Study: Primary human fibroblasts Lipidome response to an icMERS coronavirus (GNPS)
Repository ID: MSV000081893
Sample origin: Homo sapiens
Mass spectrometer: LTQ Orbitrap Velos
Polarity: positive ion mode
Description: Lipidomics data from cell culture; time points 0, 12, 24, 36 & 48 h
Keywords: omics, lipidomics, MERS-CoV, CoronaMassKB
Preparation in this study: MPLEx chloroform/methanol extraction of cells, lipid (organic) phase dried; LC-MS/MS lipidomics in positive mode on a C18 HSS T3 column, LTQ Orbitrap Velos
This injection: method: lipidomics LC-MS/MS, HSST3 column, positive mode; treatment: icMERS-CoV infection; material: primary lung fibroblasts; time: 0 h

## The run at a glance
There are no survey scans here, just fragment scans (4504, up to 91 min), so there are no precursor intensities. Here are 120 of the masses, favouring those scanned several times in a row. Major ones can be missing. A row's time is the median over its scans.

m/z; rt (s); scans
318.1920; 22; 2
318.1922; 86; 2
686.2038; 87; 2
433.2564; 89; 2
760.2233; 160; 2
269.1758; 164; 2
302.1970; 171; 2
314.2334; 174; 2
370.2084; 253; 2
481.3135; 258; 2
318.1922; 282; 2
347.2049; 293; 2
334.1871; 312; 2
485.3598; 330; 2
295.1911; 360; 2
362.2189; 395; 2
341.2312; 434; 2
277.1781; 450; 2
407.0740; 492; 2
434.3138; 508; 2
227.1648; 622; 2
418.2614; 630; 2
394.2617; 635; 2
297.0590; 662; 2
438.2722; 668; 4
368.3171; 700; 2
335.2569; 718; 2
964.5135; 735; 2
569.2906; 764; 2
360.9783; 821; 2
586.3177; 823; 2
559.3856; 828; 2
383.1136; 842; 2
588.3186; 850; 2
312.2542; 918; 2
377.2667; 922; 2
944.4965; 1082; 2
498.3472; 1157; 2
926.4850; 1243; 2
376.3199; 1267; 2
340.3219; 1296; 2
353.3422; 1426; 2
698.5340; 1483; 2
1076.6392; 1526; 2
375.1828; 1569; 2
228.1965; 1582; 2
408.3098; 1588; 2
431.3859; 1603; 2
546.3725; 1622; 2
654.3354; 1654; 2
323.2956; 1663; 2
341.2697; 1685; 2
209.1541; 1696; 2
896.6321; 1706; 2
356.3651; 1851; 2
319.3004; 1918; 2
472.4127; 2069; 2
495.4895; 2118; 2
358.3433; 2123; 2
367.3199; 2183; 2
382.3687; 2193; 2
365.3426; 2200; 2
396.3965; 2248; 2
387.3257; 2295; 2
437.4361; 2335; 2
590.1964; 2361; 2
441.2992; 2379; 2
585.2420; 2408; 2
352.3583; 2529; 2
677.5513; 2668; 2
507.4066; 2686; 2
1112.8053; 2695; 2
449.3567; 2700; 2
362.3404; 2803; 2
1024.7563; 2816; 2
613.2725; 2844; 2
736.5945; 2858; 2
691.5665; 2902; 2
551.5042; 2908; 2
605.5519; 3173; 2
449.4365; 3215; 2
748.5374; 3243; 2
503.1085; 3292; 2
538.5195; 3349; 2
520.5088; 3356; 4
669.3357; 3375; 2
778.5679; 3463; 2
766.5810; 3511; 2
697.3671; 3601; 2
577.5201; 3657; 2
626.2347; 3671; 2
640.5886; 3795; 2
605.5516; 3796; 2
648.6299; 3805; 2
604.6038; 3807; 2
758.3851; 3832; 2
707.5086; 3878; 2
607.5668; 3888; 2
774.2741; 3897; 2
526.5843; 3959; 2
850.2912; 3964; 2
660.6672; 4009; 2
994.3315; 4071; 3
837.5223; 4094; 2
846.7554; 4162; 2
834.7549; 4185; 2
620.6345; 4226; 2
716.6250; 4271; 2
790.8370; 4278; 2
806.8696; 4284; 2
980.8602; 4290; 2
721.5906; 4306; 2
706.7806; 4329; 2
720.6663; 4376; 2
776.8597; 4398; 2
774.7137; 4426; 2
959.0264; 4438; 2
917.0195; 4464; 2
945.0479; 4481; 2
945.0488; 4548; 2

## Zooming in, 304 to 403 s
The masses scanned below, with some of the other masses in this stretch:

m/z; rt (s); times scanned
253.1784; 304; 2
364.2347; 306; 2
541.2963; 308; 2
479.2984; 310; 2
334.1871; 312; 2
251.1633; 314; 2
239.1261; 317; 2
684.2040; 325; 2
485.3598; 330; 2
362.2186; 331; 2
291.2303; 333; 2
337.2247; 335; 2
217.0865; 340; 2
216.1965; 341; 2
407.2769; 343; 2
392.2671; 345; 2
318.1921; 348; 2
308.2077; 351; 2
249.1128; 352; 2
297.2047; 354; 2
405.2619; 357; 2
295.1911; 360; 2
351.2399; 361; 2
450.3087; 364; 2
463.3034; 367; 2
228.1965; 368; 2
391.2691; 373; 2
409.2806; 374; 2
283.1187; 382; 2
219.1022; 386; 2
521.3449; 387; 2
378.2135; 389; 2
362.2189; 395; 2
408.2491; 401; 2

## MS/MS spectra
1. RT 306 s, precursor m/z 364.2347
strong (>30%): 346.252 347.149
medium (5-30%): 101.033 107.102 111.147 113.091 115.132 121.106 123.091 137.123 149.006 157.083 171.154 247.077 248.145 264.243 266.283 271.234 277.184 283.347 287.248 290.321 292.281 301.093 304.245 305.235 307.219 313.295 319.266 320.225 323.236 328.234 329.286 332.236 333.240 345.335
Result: Fragments with one fitting formula: 123.091 C7H11N2+. No confident formula. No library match.

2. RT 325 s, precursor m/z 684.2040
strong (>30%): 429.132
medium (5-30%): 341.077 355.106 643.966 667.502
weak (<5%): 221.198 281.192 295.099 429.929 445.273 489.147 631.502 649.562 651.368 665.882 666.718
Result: Likely siloxane background ion. This scan alone may not settle the call. Confidence 0.93.

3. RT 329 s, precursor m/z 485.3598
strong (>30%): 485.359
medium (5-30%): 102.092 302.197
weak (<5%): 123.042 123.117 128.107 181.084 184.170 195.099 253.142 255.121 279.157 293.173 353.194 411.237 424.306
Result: Ion C26H49N2O6+, likely [M+H]+ of C26H48N2O6; structure open. Confidence 0.95.
Peaks:
  102.092 = C5H12NO+
  123.117 = C9H15+
  128.107 = C7H14NO+
  184.170 = C11H22NO+
  302.197 = C15H28NO5+
  485.359 = C26H49N2O6+ precursor
Candidates for C26H48N2O6 [M+H]+, with the chance of each:
  CC1(C)CC(OC(=O)CCC(=O)OC2CC(C)(C)N(CCO)C(C)(C)C2)CC(C)(C)N1CCO, p=49%
  CCON1C(C)(C)CC(OC(=O)CCC(=O)OC2CC(C)(C)N(OCC)C(C)(C)C2)CC1(C)C, p=8%
  other, p=43%

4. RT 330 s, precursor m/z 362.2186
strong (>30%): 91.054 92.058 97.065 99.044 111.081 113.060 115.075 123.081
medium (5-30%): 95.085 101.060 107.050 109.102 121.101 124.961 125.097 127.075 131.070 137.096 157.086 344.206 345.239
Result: Ion C17H32NO7+, likely [M+NH4]+ of C17H28O7; structure open. Confidence 0.72.
Peaks:
  91.054 = C7H7+
  95.085 = C7H11+
  97.065 = C6H9O+
  99.044 = C5H7O2+
  101.060 = C5H9O2+
  107.050 = C7H7O+
  109.102 = C8H13+
  111.081 = C7H11O+
  113.060 = C6H9O2+
  115.075 = C6H11O2+
  121.101 = C9H13+
  123.081 = C8H11O+
  125.097 = C8H13O+
  127.075 = C7H11O2+
  131.070 = C6H11O3+
  137.096 = C9H13O+
  157.086 = C8H13O3+
  344.206 = C17H30NO6+
Candidates for C17H28O7 [M+NH4]+, with the chance of each:
  C=C(C)C(O)(C1COC(C)(C)O1)C(OC(C)=O)C1COC(C)(C)O1, p=6%
  Monic acid A, CC(=CC(=O)O)CC1OCC(CC2OC2C(C)C(C)O)C(O)C1O, p=5%
  other, p=89%

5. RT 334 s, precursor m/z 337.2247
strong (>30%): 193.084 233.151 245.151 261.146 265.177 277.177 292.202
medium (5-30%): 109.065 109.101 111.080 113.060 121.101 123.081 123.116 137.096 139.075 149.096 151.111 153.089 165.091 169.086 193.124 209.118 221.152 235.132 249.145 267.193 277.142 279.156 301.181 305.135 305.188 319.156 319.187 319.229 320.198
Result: Mass differences fit NH3 to 320.198, CH3NO to 292.202. Fragments with one fitting formula: 123.116 C9H15+, 121.101 C9H13+, 109.101 C8H13+. No confident formula. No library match.

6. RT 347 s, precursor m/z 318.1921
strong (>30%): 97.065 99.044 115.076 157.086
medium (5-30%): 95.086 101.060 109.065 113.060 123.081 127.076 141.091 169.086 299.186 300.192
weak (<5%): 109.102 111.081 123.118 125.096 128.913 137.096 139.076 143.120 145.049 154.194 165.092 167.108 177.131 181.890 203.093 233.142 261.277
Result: Ion C15H28NO6+, likely [M+NH4]+ of C15H24O6; structure open. Confidence 0.92.
Peaks:
  95.086 = C7H11+
  97.065 = C6H9O+
  99.044 = C5H7O2+
  101.060 = C5H9O2+
  109.065 = C7H9O+
  111.081 = C7H11O+
  113.060 = C6H9O2+
  115.076 = C6H11O2+
  123.081 = C8H11O+
  127.076 = C7H11O2+
  137.096 = C9H13O+
  141.091 = C8H13O2+
  157.086 = C8H13O3+
  169.086 = C9H13O3+

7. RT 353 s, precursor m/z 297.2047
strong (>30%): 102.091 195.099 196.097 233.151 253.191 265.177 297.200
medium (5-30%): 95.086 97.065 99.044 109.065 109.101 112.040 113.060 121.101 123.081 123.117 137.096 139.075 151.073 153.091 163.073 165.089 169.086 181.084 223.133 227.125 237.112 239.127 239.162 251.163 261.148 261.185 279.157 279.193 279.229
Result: Mass differences fit CH4O to 265.177. Fragments with one fitting formula: 123.117 C9H15+, 121.101 C9H13+, 113.060 C6H9O2+, 109.101 C8H13+, 95.086 C7H11+. No confident formula. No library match.

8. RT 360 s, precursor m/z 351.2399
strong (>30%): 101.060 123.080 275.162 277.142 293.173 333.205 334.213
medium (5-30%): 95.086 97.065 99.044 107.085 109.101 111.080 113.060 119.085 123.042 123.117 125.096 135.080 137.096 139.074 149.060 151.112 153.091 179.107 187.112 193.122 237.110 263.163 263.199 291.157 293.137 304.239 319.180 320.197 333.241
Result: Mass differences fit NH3 to 334.213, CH5N to 320.197. Candidate ion formulas, none certain: C18H31N4O3+, score 0.89. Top candidate: [M+H]+ of C18H30N4O3. If C18H31N4O3+: fragments: 334.213 C18H28N3O3+, 320.197 C17H26N3O3+, 193.122 C12H17O2+, 187.112 C13H15O+, 179.107 C11H15O2+, 153.091 C9H13O2+, 151.112 C10H15O+, 149.060 C9H9O2+, 137.096 C9H13O+, 135.080 C9H11O+, 125.096 C8H13O+, 123.117 C9H15+, 123.080 C8H11O+, 119.085 C9H11+, 113.060 C6H9O2+, 111.080 C7H11O+, 109.101 C8H13+, 107.085 C8H11+, 101.060 C5H9O2+, 99.044 C5H7O2+, 97.065 C6H9O+, 95.086 C7H11+. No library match.

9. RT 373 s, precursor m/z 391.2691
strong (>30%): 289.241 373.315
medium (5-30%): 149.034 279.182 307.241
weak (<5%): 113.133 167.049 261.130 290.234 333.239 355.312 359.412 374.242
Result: The ion is C21H35N4O3+. This scan alone may not settle the call. Some main peaks are unassigned, so the spectrum may be mixed.

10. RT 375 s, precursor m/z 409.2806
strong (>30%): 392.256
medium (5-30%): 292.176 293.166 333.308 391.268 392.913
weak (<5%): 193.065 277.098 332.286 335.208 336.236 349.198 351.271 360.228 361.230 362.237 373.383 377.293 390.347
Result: Mass differences fit NH3 to 392.256, H2O to 391.268. Candidate ion formulas, none certain: C21H37N4O4+, score 0.84. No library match.

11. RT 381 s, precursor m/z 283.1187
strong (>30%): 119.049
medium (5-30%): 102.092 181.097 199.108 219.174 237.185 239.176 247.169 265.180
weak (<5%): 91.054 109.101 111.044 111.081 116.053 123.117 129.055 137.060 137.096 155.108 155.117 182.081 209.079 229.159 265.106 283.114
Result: Ion C14H19O6+, likely [M+H]+ of C14H18O6; structure open. Confidence 0.80.
Peaks:
  119.049 = C8H7O+
  137.060 = C8H9O2+

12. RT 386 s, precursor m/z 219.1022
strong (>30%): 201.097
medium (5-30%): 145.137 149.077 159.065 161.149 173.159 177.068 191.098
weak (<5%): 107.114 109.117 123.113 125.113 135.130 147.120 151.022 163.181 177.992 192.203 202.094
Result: The ion is C13H15O3+. This scan alone may not settle the call. Some main peaks are unassigned, so the spectrum may be mixed.

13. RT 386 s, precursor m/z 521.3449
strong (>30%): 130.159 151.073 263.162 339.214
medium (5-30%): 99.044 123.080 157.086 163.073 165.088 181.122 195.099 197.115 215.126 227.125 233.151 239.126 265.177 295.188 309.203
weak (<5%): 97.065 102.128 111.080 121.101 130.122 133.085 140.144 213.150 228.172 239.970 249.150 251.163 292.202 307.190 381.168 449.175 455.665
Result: Fragments with one fitting formula: 130.159 C8H20N+, 99.044 C5H7O2+. No confident formula. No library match.

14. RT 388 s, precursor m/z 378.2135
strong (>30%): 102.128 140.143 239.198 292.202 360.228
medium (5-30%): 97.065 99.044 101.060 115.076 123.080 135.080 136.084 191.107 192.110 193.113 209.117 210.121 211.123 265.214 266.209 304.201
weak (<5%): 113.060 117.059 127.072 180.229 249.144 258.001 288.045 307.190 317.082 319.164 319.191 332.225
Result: Fragments with one fitting formula: 140.143 C9H18N+, 102.128 C6H16N+, 101.060 C5H9O2+, 97.065 C6H9O+. No confident formula. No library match.

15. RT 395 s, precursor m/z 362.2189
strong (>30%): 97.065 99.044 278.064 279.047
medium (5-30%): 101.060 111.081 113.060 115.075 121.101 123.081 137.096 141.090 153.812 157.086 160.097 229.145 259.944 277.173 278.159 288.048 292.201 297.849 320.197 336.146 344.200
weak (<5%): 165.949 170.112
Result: Best ion formula, uncertain: C17H32NO7+. This scan alone may not settle the call.

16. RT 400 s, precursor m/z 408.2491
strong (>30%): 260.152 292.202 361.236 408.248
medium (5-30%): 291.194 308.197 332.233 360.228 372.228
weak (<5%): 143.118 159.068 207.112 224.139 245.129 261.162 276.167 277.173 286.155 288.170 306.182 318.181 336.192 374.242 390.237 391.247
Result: Candidate ion formulas, none certain: C21H34N3O5+, score 0.33. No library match.

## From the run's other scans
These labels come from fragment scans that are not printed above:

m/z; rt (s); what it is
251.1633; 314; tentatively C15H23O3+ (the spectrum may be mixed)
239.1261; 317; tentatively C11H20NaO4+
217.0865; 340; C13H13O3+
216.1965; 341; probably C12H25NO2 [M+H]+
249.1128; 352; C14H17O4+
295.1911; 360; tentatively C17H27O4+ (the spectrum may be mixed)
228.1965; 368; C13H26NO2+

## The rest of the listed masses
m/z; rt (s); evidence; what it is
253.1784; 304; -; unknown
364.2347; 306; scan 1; unknown
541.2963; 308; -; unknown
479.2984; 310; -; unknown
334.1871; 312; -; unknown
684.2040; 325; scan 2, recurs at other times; probably a siloxane background ion (perhaps background, or a peak's tail)
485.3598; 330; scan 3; probably C26H48N2O6 [M+H]+
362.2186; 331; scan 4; probably C17H28O7 [M+NH4]+
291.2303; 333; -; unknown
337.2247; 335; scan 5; unknown
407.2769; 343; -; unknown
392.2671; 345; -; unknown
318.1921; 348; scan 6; probably C15H24O6 [M+NH4]+
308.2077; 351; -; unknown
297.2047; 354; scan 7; unknown
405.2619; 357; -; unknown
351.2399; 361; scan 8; unknown
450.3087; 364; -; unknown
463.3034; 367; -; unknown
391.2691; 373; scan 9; probably C21H35N4O3+ (the spectrum may be mixed)
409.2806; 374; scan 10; unknown
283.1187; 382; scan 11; probably C14H18O6 [M+H]+
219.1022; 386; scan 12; probably C13H15O3+ (the spectrum may be mixed)
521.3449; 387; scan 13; unknown
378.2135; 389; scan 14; unknown
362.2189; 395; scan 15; tentatively C17H32NO7+
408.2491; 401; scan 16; unknown